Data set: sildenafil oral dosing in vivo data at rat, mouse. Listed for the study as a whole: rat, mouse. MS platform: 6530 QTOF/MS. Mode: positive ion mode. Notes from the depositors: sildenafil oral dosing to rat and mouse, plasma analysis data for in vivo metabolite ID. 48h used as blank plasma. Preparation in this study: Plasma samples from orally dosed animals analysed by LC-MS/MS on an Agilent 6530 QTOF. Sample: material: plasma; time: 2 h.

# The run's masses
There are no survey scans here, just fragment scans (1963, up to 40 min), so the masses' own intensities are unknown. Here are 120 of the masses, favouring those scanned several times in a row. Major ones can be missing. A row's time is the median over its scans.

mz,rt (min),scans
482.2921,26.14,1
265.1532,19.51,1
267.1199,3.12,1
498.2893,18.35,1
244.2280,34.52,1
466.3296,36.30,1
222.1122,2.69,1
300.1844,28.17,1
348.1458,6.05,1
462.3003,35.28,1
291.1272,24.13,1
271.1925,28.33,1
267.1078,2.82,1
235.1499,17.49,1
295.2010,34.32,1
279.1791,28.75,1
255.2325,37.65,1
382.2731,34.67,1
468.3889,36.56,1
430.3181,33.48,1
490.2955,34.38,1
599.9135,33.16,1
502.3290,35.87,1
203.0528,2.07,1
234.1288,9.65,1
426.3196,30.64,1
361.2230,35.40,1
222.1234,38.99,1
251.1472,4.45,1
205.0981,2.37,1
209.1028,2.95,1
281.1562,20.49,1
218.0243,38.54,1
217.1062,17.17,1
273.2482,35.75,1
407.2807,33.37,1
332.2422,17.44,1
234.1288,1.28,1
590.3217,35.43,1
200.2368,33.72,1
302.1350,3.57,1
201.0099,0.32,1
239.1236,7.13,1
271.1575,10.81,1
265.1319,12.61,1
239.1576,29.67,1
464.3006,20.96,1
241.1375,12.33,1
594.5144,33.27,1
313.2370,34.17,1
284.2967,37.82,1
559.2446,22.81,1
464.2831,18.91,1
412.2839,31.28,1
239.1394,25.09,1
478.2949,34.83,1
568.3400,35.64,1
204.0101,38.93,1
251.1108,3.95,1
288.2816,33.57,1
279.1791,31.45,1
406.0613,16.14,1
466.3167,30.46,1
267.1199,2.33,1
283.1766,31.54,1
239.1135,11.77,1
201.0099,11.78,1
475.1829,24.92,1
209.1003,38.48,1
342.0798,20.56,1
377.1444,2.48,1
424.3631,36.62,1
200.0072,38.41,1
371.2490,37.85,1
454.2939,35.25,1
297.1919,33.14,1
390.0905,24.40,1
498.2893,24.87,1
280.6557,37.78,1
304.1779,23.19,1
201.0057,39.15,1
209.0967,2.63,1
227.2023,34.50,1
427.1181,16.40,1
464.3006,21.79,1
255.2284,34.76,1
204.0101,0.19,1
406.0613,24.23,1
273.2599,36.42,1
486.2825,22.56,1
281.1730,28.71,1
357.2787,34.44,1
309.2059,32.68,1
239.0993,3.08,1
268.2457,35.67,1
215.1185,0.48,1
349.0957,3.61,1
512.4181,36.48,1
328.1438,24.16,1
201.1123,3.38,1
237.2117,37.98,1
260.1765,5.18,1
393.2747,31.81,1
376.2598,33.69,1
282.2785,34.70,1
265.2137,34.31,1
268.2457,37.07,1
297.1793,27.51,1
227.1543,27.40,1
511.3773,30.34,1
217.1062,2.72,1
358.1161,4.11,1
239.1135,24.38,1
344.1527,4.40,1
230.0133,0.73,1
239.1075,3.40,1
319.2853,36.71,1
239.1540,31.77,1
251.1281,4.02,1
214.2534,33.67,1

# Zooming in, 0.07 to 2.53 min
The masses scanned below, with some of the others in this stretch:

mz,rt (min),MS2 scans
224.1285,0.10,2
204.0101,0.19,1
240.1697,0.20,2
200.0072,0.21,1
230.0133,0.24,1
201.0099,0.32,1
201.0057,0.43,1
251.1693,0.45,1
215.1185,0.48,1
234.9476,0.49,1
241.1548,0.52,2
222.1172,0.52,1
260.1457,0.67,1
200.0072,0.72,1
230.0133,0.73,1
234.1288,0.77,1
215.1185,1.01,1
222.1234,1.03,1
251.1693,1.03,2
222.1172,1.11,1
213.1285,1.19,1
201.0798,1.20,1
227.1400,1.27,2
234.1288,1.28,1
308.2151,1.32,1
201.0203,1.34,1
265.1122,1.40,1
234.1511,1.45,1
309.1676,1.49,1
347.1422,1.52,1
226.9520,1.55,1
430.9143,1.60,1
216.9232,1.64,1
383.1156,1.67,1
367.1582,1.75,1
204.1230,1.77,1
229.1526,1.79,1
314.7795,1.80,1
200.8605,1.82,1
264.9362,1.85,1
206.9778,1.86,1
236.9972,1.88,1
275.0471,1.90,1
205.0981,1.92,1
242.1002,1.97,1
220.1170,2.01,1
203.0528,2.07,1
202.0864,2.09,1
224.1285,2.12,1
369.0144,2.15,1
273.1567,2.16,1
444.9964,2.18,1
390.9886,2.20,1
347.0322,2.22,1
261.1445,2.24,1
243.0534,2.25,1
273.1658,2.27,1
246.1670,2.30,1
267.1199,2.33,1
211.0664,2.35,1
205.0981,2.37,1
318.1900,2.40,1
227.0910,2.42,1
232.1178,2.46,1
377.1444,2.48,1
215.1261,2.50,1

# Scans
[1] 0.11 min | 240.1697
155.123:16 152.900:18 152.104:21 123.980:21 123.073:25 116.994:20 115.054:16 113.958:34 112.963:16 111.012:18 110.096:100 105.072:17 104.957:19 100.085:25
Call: Low-mass fragments fit 110.096 C7H12N+.

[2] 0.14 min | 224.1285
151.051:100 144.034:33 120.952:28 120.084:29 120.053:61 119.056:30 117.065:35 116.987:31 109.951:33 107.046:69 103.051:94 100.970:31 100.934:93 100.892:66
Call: Best ion formula, uncertain: C12H18NO3+. Much of the strong signal is not assigned to this ion.

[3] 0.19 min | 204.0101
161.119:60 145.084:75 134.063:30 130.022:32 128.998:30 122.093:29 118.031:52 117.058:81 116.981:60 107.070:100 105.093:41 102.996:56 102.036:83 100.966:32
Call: No confident match or formula.

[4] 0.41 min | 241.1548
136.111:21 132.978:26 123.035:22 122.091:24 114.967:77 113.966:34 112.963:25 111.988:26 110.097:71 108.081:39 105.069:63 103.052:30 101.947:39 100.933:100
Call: Best ion formula, uncertain: C12H21N2O3+. This scan alone may not settle the call. Much of the strong signal is not assigned to this ion.

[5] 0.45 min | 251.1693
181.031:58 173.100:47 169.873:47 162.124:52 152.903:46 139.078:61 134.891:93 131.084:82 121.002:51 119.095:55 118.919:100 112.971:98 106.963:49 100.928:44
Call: Unknown.

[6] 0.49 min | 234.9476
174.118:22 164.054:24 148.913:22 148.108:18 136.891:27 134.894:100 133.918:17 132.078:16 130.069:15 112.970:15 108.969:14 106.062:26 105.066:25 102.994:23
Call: Not annotated.

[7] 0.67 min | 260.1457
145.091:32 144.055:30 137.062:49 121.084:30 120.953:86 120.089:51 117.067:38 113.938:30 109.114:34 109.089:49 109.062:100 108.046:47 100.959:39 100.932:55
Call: Unassigned.

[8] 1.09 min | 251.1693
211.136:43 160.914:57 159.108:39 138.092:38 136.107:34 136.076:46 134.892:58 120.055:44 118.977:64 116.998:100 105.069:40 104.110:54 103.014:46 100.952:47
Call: Unassigned.

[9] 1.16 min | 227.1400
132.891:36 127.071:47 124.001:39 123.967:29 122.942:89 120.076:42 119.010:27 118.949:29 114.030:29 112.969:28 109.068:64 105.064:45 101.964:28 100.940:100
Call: Unknown.

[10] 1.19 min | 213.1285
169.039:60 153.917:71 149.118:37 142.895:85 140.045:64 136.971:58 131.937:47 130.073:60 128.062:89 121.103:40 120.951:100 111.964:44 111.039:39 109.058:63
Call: Low-mass fragments fit 149.118 C7H17O3+.

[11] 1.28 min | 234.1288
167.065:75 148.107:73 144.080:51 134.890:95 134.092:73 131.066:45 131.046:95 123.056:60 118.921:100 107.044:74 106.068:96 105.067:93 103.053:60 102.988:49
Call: Low-mass fragments fit 144.080 C10H10N+.

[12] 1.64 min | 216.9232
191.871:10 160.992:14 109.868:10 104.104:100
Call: Best ion formula, uncertain: C5H4Cl3O3+. Much of the strong signal is not assigned to this ion.

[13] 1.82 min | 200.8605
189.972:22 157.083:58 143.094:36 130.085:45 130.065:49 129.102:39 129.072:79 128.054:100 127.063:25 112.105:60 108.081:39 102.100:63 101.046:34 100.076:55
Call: No confident match or formula.

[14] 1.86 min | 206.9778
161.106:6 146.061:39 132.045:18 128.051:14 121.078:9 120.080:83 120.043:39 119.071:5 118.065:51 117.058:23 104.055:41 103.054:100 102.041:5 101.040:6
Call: Not annotated.

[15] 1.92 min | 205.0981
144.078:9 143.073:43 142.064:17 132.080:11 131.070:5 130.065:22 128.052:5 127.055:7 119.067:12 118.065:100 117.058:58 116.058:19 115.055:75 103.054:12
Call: Neutral formula C11H12N2O2 ([M+H]+); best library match Tryptophan, SMILES NC(Cc1c[nH]c2ccccc12)C(=O)O.
Peak assignments: m/z 143.073 C10H9N+• | m/z 142.064 C10H8N+ | m/z 132.080 C9H10N+ (piece *Cc1c[nH]c2ccccc12) | m/z 130.065 C9H8N+ indolylmethyl (quinolinium) | m/z 127.055 C10H7+ | m/z 118.065 C8H8N+ (piece *c1c[nH]c2ccccc12) | m/z 115.055 C9H7+ | m/z 103.054 C8H7+

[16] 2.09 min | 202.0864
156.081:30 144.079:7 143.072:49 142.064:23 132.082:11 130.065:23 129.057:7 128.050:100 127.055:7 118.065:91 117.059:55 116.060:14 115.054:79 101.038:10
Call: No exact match. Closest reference: Indolelactic acid, O=C(O)C(O)Cc1c[nH]c2ccccc12 ([M+H-H2O]+ 188.0706), shifted by +14.0157 (+CH2). That gives C12H12NO2+. The formula is firmer than the structure.
Peak assignments: m/z 156.081 C11H10N+ | m/z 143.072 C10H9N+• | m/z 128.050 C9H6N+ | m/z 127.055 C10H7+ | m/z 118.065 C8H8N+ | m/z 115.054 C9H7+

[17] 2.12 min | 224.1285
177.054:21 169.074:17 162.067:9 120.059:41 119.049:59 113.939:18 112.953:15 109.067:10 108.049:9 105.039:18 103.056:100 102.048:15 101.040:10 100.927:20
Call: Best ion formula, uncertain: C12H18NO3+. Much of the strong signal is not assigned to this ion.

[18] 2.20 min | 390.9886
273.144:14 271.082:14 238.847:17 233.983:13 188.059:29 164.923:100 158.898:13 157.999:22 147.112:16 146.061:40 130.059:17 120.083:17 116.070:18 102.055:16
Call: Low-mass fragments fit 147.112 C6H15N2O2+, 116.070 C5H10NO2+, 102.055 C4H8NO2+.

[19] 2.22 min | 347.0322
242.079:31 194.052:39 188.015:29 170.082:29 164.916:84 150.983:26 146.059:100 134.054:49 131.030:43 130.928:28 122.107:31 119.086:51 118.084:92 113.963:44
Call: Low-mass fragments fit 119.086 C9H11+.

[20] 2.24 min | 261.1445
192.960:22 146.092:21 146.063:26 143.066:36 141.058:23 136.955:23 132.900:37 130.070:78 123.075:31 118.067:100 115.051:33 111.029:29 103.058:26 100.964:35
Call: No confident match or formula.

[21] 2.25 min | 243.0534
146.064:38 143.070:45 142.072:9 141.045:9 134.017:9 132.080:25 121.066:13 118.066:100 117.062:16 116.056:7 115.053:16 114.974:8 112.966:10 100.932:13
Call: Best ion formula, uncertain: C10H12ClN2O3+. Confidence 0.69.
Peak assignments: m/z 143.070 C7H11O3+ | m/z 141.045 C9H5N2+ | m/z 118.066 C8H8N+

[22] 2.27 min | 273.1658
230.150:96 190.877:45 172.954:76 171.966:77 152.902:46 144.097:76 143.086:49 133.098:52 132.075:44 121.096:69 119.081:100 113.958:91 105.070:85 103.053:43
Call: Low-mass fragments fit 143.086 C11H11+, 105.070 C8H9+.

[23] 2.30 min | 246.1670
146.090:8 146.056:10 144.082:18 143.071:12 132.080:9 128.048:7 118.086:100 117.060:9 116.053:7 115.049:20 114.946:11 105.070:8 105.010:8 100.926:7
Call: Unassigned.

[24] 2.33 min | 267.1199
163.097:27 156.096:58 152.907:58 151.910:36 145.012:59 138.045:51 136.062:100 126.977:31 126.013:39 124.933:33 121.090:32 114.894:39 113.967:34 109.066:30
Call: Low-mass fragments fit 109.066 C7H9O+.

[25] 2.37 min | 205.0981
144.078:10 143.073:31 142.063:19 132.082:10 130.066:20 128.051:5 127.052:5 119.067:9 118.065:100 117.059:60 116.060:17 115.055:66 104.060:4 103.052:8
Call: Ion C11H13N2O2+, likely [M+H]+ of C11H12N2O2; structure open. Confidence 0.84. Class: Indoles and derivatives.
Candidates for C11H12N2O2 [M+H]+, with the chance of each: Tryptophan, NC(Cc1c[nH]c2ccccc12)C(=O)O (15%) | other (85%)
Peak assignments: m/z 143.073 C10H9N+• | m/z 130.066 C9H8N+ | m/z 118.065 C8H8N+ | m/z 115.055 C9H7+

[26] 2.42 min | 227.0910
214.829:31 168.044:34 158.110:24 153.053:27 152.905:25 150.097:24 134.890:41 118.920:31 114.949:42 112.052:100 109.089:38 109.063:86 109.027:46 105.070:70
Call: Low-mass fragments fit 105.070 C8H9+.

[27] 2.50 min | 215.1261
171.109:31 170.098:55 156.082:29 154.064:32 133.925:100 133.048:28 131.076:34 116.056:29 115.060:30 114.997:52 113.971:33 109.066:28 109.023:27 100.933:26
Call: No confident match or formula.

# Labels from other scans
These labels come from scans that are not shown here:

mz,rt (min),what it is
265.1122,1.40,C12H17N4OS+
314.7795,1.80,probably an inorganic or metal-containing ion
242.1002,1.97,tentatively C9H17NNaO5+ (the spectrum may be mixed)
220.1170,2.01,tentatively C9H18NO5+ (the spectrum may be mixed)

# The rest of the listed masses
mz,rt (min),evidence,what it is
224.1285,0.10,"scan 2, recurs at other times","tentatively C12H18NO3+ (the spectrum may be mixed) (perhaps background, or a peak's tail)"
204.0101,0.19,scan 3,no label
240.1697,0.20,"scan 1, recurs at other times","no label (perhaps background, or a peak's tail)"
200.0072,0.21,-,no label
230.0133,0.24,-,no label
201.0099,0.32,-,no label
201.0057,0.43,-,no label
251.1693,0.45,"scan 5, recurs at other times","no label (perhaps background, or a peak's tail)"
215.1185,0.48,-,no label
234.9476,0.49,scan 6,no label
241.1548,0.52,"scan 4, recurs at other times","tentatively C12H21N2O3+ (the spectrum may be mixed) (perhaps background, or a peak's tail)"
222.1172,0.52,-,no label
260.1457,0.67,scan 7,no label
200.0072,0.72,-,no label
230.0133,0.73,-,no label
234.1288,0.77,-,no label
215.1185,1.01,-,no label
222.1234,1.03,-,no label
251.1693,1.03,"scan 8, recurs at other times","no label (perhaps background, or a peak's tail)"
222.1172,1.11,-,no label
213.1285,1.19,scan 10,no label
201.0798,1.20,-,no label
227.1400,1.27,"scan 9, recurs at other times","no label (perhaps background, or a peak's tail)"
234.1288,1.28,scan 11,no label
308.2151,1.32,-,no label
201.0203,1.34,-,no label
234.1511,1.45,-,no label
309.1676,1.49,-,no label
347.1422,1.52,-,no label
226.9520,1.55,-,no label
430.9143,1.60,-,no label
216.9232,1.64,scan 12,tentatively C5H4Cl3O3+ (the spectrum may be mixed)
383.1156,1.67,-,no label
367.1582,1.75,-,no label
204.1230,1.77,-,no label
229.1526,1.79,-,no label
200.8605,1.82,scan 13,no label
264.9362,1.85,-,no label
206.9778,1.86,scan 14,no label
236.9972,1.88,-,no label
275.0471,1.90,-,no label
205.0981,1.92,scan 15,"putatively Tryptophan, C11H12N2O2 [M+H]+"
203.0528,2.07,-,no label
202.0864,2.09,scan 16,C12H12NO2+
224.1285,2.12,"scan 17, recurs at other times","tentatively C12H18NO3+ (the spectrum may be mixed) (perhaps background, or a peak's tail)"
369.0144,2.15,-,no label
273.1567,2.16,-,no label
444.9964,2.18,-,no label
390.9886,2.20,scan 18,no label
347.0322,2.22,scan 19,no label
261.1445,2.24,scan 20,no label
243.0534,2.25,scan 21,tentatively C10H12ClN2O3+
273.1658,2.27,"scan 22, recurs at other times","no label (perhaps background, or a peak's tail)"
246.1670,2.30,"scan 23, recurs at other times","no label (perhaps background, or a peak's tail)"
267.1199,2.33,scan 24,no label
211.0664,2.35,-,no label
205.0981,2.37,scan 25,probably C11H12N2O2 [M+H]+
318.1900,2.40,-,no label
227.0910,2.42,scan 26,no label
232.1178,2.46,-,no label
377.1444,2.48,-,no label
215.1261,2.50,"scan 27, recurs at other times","no label (perhaps background, or a peak's tail)"